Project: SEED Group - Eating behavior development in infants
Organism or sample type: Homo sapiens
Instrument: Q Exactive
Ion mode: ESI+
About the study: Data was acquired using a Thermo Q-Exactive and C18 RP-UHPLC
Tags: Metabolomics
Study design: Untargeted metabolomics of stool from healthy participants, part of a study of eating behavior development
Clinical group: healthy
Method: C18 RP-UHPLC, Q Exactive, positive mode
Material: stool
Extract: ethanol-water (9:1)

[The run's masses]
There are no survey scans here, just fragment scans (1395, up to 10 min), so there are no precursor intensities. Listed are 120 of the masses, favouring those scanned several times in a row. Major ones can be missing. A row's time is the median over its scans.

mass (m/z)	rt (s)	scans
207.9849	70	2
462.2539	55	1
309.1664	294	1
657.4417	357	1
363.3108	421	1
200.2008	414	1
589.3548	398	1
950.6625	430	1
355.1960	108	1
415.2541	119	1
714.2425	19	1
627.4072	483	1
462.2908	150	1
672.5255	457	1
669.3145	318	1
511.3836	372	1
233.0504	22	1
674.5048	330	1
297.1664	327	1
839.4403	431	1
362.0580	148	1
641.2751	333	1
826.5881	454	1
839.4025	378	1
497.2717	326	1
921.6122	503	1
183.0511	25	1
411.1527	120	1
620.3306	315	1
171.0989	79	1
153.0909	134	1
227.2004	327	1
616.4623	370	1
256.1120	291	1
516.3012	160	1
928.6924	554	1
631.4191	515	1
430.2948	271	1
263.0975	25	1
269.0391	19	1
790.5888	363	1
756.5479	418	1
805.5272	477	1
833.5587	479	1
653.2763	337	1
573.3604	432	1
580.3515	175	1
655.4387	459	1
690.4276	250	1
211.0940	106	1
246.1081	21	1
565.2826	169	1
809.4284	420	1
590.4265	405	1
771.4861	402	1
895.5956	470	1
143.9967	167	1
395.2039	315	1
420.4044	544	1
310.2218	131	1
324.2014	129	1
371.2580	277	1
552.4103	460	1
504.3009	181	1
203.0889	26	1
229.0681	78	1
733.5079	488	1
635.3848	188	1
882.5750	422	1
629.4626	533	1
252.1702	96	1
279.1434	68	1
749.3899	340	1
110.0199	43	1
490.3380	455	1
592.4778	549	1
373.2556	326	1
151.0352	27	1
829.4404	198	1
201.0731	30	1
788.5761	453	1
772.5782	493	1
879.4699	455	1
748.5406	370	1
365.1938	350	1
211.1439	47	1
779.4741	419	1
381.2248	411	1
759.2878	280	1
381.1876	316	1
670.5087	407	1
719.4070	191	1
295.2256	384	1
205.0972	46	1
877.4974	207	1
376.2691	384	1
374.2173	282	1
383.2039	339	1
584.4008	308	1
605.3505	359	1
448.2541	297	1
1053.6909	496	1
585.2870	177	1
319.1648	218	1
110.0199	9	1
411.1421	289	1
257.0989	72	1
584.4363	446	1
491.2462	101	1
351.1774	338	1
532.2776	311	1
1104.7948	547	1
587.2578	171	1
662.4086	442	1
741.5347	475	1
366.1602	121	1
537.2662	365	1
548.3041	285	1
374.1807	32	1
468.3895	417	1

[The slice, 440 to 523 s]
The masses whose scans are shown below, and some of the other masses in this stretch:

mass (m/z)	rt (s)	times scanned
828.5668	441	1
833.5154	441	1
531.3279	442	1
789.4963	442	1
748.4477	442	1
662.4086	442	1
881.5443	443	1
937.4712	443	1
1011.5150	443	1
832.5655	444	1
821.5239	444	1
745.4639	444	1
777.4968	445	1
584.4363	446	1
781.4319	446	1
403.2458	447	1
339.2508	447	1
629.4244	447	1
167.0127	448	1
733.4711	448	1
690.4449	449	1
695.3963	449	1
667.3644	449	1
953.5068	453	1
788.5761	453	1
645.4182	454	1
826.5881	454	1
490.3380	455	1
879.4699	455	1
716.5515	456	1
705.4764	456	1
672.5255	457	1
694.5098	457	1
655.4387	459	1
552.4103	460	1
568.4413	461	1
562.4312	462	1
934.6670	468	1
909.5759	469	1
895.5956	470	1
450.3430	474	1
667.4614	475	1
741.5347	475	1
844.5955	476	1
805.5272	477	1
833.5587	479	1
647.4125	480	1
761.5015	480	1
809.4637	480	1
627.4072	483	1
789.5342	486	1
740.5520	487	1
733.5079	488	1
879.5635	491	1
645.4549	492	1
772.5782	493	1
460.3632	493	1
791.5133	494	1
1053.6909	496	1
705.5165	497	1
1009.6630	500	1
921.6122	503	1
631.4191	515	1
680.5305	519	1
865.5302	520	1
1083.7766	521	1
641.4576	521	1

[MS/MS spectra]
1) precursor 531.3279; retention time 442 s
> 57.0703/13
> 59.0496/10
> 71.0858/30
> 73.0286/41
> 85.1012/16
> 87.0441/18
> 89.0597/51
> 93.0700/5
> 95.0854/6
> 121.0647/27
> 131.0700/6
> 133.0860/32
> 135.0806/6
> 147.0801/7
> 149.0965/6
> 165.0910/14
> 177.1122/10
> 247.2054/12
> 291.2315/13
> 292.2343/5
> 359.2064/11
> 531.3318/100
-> Fragments with one fitting formula: 149.0965 C10H13O+, 135.0806 C9H11O+, 121.0647 C8H9O+, 95.0854 C7H11+, 93.0700 C7H9+, 89.0597 C4H9O2+, 87.0441 C4H7O2+, 85.1012 C6H13+, 73.0286 C3H5O2+, 71.0858 C5H11+, 59.0496 C3H7O+, 57.0703 C4H9+. Possible markers: 89.0597 (polyethylene glycol unit). Tentative formulas, best first: C26H47N2O9+, score 0.48.

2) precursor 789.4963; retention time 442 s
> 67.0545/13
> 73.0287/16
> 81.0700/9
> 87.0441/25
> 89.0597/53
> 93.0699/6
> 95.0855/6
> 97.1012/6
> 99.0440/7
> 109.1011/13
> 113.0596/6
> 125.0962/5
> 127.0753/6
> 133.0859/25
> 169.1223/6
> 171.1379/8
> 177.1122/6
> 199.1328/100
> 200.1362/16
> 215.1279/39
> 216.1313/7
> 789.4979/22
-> Ion C39H74NaO14+, likely [M+Na]+ of C39H74O14; structure open. Another ion of the same compound would help confirm this. (p = 0.80).
Annotated peaks:
789.4979 = C39H74NaO14+ precursor
215.1279 = C11H19O4+
199.1328 = C11H19O3+
177.1122 = C8H17O4+
171.1379 = C10H19O2+
169.1223 = C10H17O2+
127.0753 = C7H11O2+
125.0962 = C8H13O+
113.0596 = C6H9O2+
109.1011 = C8H13+
99.0440 = C5H7O2+
97.1012 = C7H13+
95.0855 = C7H11+
93.0699 = C7H9+
89.0597 = C4H9O2+
87.0441 = C4H7O2+
81.0700 = C6H9+
73.0287 = C3H5O2+
67.0545 = C5H7+

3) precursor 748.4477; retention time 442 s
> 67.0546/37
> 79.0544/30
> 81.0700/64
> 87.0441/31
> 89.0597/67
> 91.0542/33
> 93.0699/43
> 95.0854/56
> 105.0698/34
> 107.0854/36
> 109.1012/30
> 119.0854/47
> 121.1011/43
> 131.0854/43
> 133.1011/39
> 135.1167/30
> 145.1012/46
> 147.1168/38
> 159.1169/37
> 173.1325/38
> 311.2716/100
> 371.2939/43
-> Fragments with one fitting formula: 173.1325 C13H17+, 159.1169 C12H15+, 147.1168 C11H15+, 145.1012 C11H13+, 135.1167 C10H15+, 131.0854 C10H11+, 121.1011 C9H13+, 119.0854 C9H11+, 109.1012 C8H13+, 107.0854 C8H11+, 105.0698 C8H9+, 95.0854 C7H11+, 93.0699 C7H9+, 91.0542 C7H7+, 89.0597 C4H9O2+, 87.0441 C4H7O2+, 81.0700 C6H9+, 79.0544 C6H7+, 67.0546 C5H7+. Possible markers: 91.0542 (benzyl or tropylium), 89.0597 (polyethylene glycol unit).

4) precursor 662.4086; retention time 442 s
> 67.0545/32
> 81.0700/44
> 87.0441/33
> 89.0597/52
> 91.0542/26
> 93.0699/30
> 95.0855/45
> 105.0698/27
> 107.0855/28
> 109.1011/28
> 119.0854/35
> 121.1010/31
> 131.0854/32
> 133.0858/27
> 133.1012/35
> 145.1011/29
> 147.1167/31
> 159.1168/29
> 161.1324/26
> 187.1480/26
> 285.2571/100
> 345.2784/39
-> Fragments with one fitting formula: 161.1324 C12H17+, 159.1168 C12H15+, 147.1167 C11H15+, 145.1011 C11H13+, 131.0854 C10H11+, 121.1010 C9H13+, 119.0854 C9H11+, 109.1011 C8H13+, 107.0855 C8H11+, 105.0698 C8H9+, 95.0855 C7H11+, 93.0699 C7H9+, 91.0542 C7H7+, 89.0597 C4H9O2+, 87.0441 C4H7O2+, 81.0700 C6H9+, 67.0545 C5H7+. Possible markers: 91.0542 (benzyl or tropylium), 89.0597 (polyethylene glycol unit). Tentative formulas, best first: C33H60NO12+, score 0.20.

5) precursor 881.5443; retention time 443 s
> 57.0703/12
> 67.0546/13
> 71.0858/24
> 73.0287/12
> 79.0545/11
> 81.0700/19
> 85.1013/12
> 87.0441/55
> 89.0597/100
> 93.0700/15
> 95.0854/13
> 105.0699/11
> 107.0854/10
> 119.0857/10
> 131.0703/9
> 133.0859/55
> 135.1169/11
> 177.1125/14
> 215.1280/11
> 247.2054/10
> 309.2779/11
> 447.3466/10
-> Fragments with one fitting formula: 135.1169 C10H15+, 131.0703 C6H11O3+, 119.0857 C9H11+, 107.0854 C8H11+, 105.0699 C8H9+, 95.0854 C7H11+, 93.0700 C7H9+, 89.0597 C4H9O2+, 87.0441 C4H7O2+, 85.1013 C6H13+, 81.0700 C6H9+, 79.0545 C6H7+, 73.0287 C3H5O2+, 71.0858 C5H11+, 67.0546 C5H7+, 57.0703 C4H9+. Possible markers: 89.0597 (polyethylene glycol unit).

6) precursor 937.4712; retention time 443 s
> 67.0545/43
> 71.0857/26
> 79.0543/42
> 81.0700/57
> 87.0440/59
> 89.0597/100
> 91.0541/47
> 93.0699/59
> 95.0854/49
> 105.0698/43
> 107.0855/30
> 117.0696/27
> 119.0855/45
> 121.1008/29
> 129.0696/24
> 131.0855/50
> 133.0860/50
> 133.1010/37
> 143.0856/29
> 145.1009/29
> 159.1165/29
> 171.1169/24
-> Fragments with one fitting formula: 171.1169 C13H15+, 159.1165 C12H15+, 145.1009 C11H13+, 143.0856 C11H11+, 131.0855 C10H11+, 129.0696 C10H9+, 121.1008 C9H13+, 119.0855 C9H11+, 117.0696 C9H9+, 107.0855 C8H11+, 105.0698 C8H9+, 95.0854 C7H11+, 93.0699 C7H9+, 91.0541 C7H7+, 89.0597 C4H9O2+, 87.0440 C4H7O2+, 81.0700 C6H9+, 79.0543 C6H7+, 71.0857 C5H11+, 67.0545 C5H7+. Possible markers: 91.0541 (benzyl or tropylium), 89.0597 (polyethylene glycol unit).

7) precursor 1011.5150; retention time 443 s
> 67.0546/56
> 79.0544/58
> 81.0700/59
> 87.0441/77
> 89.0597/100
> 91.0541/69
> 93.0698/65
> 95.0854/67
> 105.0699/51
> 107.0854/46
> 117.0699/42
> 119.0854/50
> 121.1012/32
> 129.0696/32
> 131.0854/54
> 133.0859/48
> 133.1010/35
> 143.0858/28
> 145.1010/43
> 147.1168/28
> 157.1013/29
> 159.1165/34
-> Ion C49H80NaO20+, likely [M+Na]+ of C49H80O20; structure open. Another ion of the same compound would help confirm this. (p = 0.70).
Annotated peaks:
159.1165 = C12H15+
157.1013 = C12H13+
147.1168 = C11H15+
145.1010 = C11H13+
143.0858 = C11H11+
131.0854 = C10H11+
129.0696 = C10H9+
121.1012 = C9H13+
119.0854 = C9H11+
117.0699 = C9H9+
107.0854 = C8H11+
105.0699 = C8H9+
95.0854 = C7H11+
93.0698 = C7H9+
91.0541 = C7H7+
89.0597 = C4H9O2+
87.0441 = C4H7O2+
81.0700 = C6H9+
79.0544 = C6H7+
67.0546 = C5H7+

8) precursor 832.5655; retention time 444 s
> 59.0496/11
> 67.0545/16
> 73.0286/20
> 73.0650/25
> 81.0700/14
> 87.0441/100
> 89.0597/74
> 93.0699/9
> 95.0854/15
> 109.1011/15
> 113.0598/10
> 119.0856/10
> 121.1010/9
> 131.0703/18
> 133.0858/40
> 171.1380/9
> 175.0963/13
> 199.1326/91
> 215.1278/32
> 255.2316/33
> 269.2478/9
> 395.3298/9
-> Ion C40H82NO16+, likely [M+NH4]+ of C40H78O16; structure open. A better scan would help confirm this. (p = 0.81).
Ranked candidates for C40H78O16 [M+NH4]+:
CCCCCCCCCCCCCC(=O)OCCOCCOCCOCCOCCOCCOCCOCCOCCOCCOCCOCCOCC(=O)O (in silico) 0.16
none of these 0.84
Annotated peaks:
395.3298 = C28H43O+
269.2478 = C17H33O2+
255.2316 = C16H31O2+
215.1278 = C11H19O4+
199.1326 = C11H19O3+
175.0963 = C8H15O4+
171.1380 = C10H19O2+
131.0703 = C6H11O3+
121.1010 = C9H13+
119.0856 = C9H11+
113.0598 = C6H9O2+
109.1011 = C8H13+
95.0854 = C7H11+
93.0699 = C7H9+
89.0597 = C4H9O2+
87.0441 = C4H7O2+
81.0700 = C6H9+
73.0650 = C4H9O+
73.0286 = C3H5O2+
67.0545 = C5H7+
59.0496 = C3H7O+

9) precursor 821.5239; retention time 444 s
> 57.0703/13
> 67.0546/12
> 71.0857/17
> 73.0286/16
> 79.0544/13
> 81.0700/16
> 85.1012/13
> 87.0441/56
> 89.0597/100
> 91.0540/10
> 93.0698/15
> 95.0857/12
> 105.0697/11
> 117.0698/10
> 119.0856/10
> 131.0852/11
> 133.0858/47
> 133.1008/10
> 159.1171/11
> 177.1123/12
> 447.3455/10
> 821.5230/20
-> [M+Na]+ of C40H78O15; a weak lead is CCCCCCCC(=O)OCCOCCOCCOCCOCCOCCOCCOCCOCCOCCOCCOCCOC(=O)CCCCCCC or something close to it. Another ion of the same compound would help confirm this. (p = 0.52).
Annotated peaks:
821.5230 = C40H78NaO15+ precursor
177.1123 = C8H17O4+
159.1171 = C12H15+
131.0852 = C10H11+
119.0856 = C9H11+
117.0698 = C9H9+
105.0697 = C8H9+
95.0857 = C7H11+
93.0698 = C7H9+
91.0540 = C7H7+
89.0597 = C4H9O2+
87.0441 = C4H7O2+
85.1012 = C6H13+
81.0700 = C6H9+
79.0544 = C6H7+
73.0286 = C3H5O2+
71.0857 = C5H11+
67.0546 = C5H7+
57.0703 = C4H9+

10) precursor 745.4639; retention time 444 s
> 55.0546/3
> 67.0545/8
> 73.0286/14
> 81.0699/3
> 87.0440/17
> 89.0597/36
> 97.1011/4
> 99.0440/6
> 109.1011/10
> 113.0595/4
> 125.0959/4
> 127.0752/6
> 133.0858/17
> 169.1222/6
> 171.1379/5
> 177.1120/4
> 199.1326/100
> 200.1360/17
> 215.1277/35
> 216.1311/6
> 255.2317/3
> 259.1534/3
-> Fragments with one fitting formula: 169.1222 C10H17O2+, 127.0752 C7H11O2+, 109.1011 C8H13+, 99.0440 C5H7O2+, 89.0597 C4H9O2+, 87.0440 C4H7O2+, 73.0286 C3H5O2+, 67.0545 C5H7+. Possible markers: 89.0597 (polyethylene glycol unit). Tentative formulas, best first: C41H65N2O10+, score 0.11.

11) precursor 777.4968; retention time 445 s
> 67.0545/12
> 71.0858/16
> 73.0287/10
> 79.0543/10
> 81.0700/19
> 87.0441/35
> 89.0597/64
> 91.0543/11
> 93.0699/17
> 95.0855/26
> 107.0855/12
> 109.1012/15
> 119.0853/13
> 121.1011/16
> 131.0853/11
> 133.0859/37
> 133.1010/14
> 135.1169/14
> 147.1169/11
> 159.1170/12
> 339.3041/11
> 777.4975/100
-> [M+Na]+ of C38H74O14; a weak lead is CCCCCCCC(=O)OCCOCCOCCOCCOCCOCCOCCOCCOCCOCCOCCOC(=O)CCCCCCC or something close to it. Another ion of the same compound would help confirm this. (p = 0.51).
Annotated peaks:
777.4975 = C38H74NaO14+ precursor
339.3041 = C25H39+
159.1170 = C12H15+
147.1169 = C11H15+
135.1169 = C10H15+
131.0853 = C10H11+
121.1011 = C9H13+
119.0853 = C9H11+
109.1012 = C8H13+
107.0855 = C8H11+
95.0855 = C7H11+
93.0699 = C7H9+
91.0543 = C7H7+
89.0597 = C4H9O2+
87.0441 = C4H7O2+
81.0700 = C6H9+
79.0543 = C6H7+
73.0287 = C3H5O2+
71.0858 = C5H11+
67.0545 = C5H7+

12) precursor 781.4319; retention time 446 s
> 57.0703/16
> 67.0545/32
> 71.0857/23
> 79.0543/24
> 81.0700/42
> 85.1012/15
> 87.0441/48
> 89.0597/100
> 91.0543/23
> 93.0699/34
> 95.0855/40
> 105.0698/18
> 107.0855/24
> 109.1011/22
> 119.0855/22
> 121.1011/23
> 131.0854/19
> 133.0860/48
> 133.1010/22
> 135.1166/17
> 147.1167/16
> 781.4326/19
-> Fragments with one fitting formula: 147.1167 C11H15+, 135.1166 C10H15+, 131.0854 C10H11+, 121.1011 C9H13+, 119.0855 C9H11+, 109.1011 C8H13+, 107.0855 C8H11+, 105.0698 C8H9+, 95.0855 C7H11+, 93.0699 C7H9+, 91.0543 C7H7+, 89.0597 C4H9O2+, 87.0441 C4H7O2+, 85.1012 C6H13+, 81.0700 C6H9+, 79.0543 C6H7+, 71.0857 C5H11+, 67.0545 C5H7+, 57.0703 C4H9+. Possible markers: 91.0543 (benzyl or tropylium), 89.0597 (polyethylene glycol unit).

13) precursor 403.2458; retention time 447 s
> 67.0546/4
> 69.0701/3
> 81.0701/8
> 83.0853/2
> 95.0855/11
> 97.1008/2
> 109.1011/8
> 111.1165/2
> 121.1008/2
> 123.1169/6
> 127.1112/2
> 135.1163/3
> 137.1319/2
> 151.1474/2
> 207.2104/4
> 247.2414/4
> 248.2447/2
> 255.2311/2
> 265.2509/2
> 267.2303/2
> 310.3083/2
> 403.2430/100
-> Fragments with one fitting formula: 151.1474 C11H19+, 137.1319 C10H17+, 135.1163 C10H15+, 123.1169 C9H15+, 121.1008 C9H13+, 111.1165 C8H15+, 109.1011 C8H13+, 97.1008 C7H13+, 95.0855 C7H11+, 83.0853 C6H11+, 81.0701 C6H9+, 69.0701 C5H9+, 67.0546 C5H7+. Tentative formulas, best first: C22H36NaO5+, score 0.11.

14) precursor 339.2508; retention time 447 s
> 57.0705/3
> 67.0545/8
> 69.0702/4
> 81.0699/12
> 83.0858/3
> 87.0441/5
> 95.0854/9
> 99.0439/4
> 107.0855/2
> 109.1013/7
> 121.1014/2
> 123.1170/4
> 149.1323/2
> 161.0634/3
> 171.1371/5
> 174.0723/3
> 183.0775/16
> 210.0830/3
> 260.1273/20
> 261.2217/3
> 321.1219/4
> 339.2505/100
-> Fragments with one fitting formula: 123.1170 C9H15+, 121.1014 C9H13+, 109.1013 C8H13+, 107.0855 C8H11+, 99.0439 C5H7O2+, 95.0854 C7H11+, 87.0441 C4H7O2+, 83.0858 C6H11+, 81.0699 C6H9+, 69.0702 C5H9+, 67.0545 C5H7+, 57.0705 C4H9+.

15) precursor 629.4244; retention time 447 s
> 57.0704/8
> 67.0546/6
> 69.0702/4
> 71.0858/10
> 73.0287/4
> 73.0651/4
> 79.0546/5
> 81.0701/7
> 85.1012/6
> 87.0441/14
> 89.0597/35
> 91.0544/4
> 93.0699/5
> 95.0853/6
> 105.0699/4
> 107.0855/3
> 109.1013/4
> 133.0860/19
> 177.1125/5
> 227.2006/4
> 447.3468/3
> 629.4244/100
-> Tentative formulas, best first: C34H61O10+, score 0.68. Top candidate: [M+H]+ of C34H60O10. Under C34H61O10+: fragments: 447.3468 C28H47O4+, 227.2006 C14H27O2+, 109.1013 C8H13+, 107.0855 C8H11+, 105.0699 C8H9+, 95.0853 C7H11+, 93.0699 C7H9+, 91.0544 C7H7+, 87.0441 C4H7O2+, 85.1012 C6H13+, 81.0701 C6H9+, 79.0546 C6H7+, 73.0651 C4H9O+, 73.0287 C3H5O2+, 71.0858 C5H11+, 69.0702 C5H9+, 67.0546 C5H7+, 57.0704 C4H9+.

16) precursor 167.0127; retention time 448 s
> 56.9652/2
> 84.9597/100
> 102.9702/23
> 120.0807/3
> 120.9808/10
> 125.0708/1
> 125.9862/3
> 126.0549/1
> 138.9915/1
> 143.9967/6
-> Likely inorganic or metal-containing ion. (p = 0.80)

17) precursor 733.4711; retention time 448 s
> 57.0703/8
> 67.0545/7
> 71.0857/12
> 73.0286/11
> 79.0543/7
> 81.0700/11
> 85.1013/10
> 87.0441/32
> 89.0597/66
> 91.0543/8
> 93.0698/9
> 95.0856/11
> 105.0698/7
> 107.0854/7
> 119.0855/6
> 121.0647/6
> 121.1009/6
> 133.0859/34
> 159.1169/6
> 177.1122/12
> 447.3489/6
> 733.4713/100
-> Ion formula probably C36H70NaO13+. Another ion of the same compound would help confirm this. (p = 0.70).
Annotated peaks:
733.4713 = C36H70NaO13+ precursor
177.1122 = C8H17O4+
159.1169 = C12H15+
121.1009 = C9H13+
121.0647 = C8H9O+
119.0855 = C9H11+
107.0854 = C8H11+
105.0698 = C8H9+
95.0856 = C7H11+
93.0698 = C7H9+
91.0543 = C7H7+
89.0597 = C4H9O2+
87.0441 = C4H7O2+
85.1013 = C6H13+
81.0700 = C6H9+
79.0543 = C6H7+
73.0286 = C3H5O2+
71.0857 = C5H11+
67.0545 = C5H7+
57.0703 = C4H9+

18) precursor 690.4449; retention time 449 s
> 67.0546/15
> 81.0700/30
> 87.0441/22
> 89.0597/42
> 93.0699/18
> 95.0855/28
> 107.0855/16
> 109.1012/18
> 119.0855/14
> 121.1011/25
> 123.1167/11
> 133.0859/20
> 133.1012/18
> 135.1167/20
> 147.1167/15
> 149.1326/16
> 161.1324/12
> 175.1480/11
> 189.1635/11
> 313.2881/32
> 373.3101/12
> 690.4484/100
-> Fragments with one fitting formula: 161.1324 C12H17+, 149.1326 C11H17+, 147.1167 C11H15+, 135.1167 C10H15+, 123.1167 C9H15+, 121.1011 C9H13+, 119.0855 C9H11+, 109.1012 C8H13+, 107.0855 C8H11+, 95.0855 C7H11+, 93.0699 C7H9+, 89.0597 C4H9O2+, 87.0441 C4H7O2+, 81.0700 C6H9+, 67.0546 C5H7+. Possible markers: 89.0597 (polyethylene glycol unit). Tentative formulas, best first: C35H64NO12+, score 0.09. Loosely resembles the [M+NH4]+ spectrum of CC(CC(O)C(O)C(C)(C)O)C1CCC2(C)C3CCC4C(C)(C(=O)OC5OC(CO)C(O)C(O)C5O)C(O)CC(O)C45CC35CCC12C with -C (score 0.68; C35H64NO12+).

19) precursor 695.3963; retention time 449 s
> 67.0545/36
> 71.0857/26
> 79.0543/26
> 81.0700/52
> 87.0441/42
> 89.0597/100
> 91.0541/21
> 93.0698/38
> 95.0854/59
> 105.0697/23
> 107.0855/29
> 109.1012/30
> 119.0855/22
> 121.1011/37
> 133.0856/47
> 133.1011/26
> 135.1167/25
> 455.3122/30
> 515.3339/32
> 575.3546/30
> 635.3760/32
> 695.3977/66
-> Precursor loses C2H4O2 to 635.3760, C6H12O6 to 515.3339. Fragments with one fitting formula: 135.1167 C10H15+, 121.1011 C9H13+, 119.0855 C9H11+, 109.1012 C8H13+, 107.0855 C8H11+, 105.0697 C8H9+, 95.0854 C7H11+, 93.0698 C7H9+, 91.0541 C7H7+, 89.0597 C4H9O2+, 87.0441 C4H7O2+, 81.0700 C6H9+, 79.0543 C6H7+, 71.0857 C5H11+, 67.0545 C5H7+. Possible markers: 91.0541 (benzyl or tropylium), 89.0597 (polyethylene glycol unit). Tentative formulas, best first: C32H59N2O14+, score 0.43.

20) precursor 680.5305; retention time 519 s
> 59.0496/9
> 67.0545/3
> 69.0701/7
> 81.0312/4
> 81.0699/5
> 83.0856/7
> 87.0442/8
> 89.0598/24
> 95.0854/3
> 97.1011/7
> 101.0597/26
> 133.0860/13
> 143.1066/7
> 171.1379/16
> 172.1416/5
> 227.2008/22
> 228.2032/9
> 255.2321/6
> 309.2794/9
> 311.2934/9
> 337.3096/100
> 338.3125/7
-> Ion C36H74NO10+, likely [M+NH4]+ of C36H70O10; structure open. A better scan would help confirm this. (p = 0.77).
Ranked candidates for C36H70O10 [M+NH4]+:
CCCCCCCCC=CCCCCCCCCCC(=O)OCCOCCOCCOCCOCCOCCOCCOCCO (in silico) 0.12
CC(=CC(=O)OCCOCCOCCOCCOCCOCCOCCOCCO)CCCC(C)CCCC(C)CCCC(C)C (in silico) 0.03
none of these 0.85
Annotated peaks:
337.3096 = C22H41O2+
311.2934 = C20H39O2+
309.2794 = C20H37O2+
255.2321 = C16H31O2+
227.2008 = C14H27O2+
171.1379 = C10H19O2+
143.1066 = C8H15O2+
101.0597 = C5H9O2+
97.1011 = C7H13+
87.0442 = C4H7O2+
83.0856 = C6H11+
81.0699 = C6H9+
69.0701 = C5H9+
59.0496 = C3H7O+

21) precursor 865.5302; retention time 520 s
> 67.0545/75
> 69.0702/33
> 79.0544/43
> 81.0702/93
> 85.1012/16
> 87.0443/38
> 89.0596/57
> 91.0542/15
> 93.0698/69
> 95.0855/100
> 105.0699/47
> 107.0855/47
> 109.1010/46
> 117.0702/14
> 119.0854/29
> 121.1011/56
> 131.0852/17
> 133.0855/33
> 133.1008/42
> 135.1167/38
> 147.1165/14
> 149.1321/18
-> Fragments with one fitting formula: 149.1321 C11H17+, 147.1165 C11H15+, 135.1167 C10H15+, 131.0852 C10H11+, 121.1011 C9H13+, 119.0854 C9H11+, 117.0702 C9H9+, 109.1010 C8H13+, 107.0855 C8H11+, 105.0699 C8H9+, 95.0855 C7H11+, 93.0698 C7H9+, 91.0542 C7H7+, 89.0596 C4H9O2+, 87.0443 C4H7O2+, 85.1012 C6H13+, 81.0702 C6H9+, 79.0544 C6H7+, 69.0702 C5H9+, 67.0545 C5H7+. Possible markers: 91.0542 (benzyl or tropylium), 89.0596 (polyethylene glycol unit).

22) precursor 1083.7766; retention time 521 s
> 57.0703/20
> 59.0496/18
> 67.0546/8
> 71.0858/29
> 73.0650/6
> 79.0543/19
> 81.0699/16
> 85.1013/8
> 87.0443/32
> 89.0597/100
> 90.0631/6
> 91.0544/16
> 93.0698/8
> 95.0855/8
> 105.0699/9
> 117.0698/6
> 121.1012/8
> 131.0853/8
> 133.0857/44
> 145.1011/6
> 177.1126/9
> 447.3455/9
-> Fragments with one fitting formula: 145.1011 C11H13+, 131.0853 C10H11+, 121.1012 C9H13+, 117.0698 C9H9+, 105.0699 C8H9+, 95.0855 C7H11+, 93.0698 C7H9+, 91.0544 C7H7+, 89.0597 C4H9O2+, 87.0443 C4H7O2+, 85.1013 C6H13+, 81.0699 C6H9+, 79.0543 C6H7+, 73.0650 C4H9O+, 71.0858 C5H11+, 67.0546 C5H7+, 59.0496 C3H7O+, 57.0703 C4H9+. Possible markers: 91.0544 (benzyl or tropylium), 89.0597 (polyethylene glycol unit).

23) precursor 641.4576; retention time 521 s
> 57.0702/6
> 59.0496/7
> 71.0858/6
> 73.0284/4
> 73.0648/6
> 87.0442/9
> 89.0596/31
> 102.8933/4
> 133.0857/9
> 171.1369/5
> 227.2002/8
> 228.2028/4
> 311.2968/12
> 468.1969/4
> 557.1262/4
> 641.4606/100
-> Fragments with one fitting formula: 89.0596 C4H9O2+, 87.0442 C4H7O2+, 73.0648 C4H9O+, 73.0284 C3H5O2+, 71.0858 C5H11+, 59.0496 C3H7O+, 57.0702 C4H9+. Possible markers: 89.0596 (polyethylene glycol unit).

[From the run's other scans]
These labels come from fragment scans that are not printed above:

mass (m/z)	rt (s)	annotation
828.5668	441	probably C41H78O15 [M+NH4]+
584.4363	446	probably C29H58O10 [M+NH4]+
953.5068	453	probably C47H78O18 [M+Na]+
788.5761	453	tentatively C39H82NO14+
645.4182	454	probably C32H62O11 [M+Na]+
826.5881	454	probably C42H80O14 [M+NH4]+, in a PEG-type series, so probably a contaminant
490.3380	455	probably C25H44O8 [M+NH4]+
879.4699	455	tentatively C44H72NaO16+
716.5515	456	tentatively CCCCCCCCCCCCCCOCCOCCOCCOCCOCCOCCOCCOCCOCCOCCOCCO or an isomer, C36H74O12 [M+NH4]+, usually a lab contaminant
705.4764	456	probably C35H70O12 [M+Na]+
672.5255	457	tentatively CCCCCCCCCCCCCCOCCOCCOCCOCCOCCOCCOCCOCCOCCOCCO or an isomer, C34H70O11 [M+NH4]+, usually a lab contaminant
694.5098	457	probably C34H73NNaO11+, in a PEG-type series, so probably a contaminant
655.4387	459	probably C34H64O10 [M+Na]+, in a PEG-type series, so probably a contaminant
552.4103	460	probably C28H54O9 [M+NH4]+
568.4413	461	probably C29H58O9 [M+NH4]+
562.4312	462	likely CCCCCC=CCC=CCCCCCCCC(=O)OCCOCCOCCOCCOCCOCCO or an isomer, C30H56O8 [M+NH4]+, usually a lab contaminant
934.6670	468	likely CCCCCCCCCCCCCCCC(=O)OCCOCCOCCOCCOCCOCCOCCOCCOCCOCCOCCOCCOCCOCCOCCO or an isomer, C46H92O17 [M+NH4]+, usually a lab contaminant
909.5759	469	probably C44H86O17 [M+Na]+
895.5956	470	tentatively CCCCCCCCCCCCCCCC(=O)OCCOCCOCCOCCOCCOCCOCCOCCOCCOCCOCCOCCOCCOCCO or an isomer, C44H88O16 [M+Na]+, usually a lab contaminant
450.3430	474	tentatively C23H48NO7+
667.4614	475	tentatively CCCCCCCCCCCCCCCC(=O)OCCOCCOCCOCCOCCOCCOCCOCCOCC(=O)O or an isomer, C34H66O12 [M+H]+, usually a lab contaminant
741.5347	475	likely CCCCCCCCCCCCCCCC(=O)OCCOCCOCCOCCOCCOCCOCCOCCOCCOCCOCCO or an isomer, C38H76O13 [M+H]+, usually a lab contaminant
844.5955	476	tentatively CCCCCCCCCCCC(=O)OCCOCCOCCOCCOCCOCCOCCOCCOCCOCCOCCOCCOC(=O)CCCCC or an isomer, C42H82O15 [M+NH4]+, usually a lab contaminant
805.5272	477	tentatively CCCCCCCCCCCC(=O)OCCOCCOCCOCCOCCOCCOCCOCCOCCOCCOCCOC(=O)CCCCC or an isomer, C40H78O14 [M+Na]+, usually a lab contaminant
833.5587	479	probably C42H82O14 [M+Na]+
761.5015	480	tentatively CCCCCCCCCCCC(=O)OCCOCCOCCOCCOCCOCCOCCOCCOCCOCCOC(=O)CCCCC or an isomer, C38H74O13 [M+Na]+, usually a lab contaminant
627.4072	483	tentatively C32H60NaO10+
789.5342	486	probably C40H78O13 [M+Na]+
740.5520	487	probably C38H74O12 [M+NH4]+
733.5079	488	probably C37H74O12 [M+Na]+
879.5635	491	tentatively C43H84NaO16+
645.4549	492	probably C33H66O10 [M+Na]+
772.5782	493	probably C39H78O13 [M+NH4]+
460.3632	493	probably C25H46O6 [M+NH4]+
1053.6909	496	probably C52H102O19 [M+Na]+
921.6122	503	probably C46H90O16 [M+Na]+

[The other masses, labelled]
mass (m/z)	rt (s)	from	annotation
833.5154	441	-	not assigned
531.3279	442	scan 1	not assigned
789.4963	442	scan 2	probably C39H74O14 [M+Na]+
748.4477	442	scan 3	not assigned
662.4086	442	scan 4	not assigned
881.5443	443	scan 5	not assigned
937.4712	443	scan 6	not assigned
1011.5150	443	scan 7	probably C49H80O20 [M+Na]+
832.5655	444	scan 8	probably C40H78O16 [M+NH4]+
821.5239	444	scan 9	tentatively CCCCCCCC(=O)OCCOCCOCCOCCOCCOCCOCCOCCOCCOCCOCCOCCOC(=O)CCCCCCC or an isomer, C40H78O15 [M+Na]+, usually a lab contaminant
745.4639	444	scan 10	not assigned
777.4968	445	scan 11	tentatively CCCCCCCC(=O)OCCOCCOCCOCCOCCOCCOCCOCCOCCOCCOCCOC(=O)CCCCCCC or an isomer, C38H74O14 [M+Na]+, usually a lab contaminant
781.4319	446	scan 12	not assigned
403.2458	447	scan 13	not assigned
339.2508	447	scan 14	not assigned
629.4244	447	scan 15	not assigned
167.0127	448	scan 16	probably an inorganic or metal-containing ion
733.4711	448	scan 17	tentatively C36H70NaO13+
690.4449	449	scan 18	not assigned
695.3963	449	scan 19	not assigned
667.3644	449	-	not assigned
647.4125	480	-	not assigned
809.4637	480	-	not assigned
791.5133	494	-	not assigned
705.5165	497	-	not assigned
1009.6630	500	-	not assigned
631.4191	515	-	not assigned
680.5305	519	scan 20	probably C36H70O10 [M+NH4]+
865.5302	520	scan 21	not assigned
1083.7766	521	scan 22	not assigned
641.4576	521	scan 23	not assigned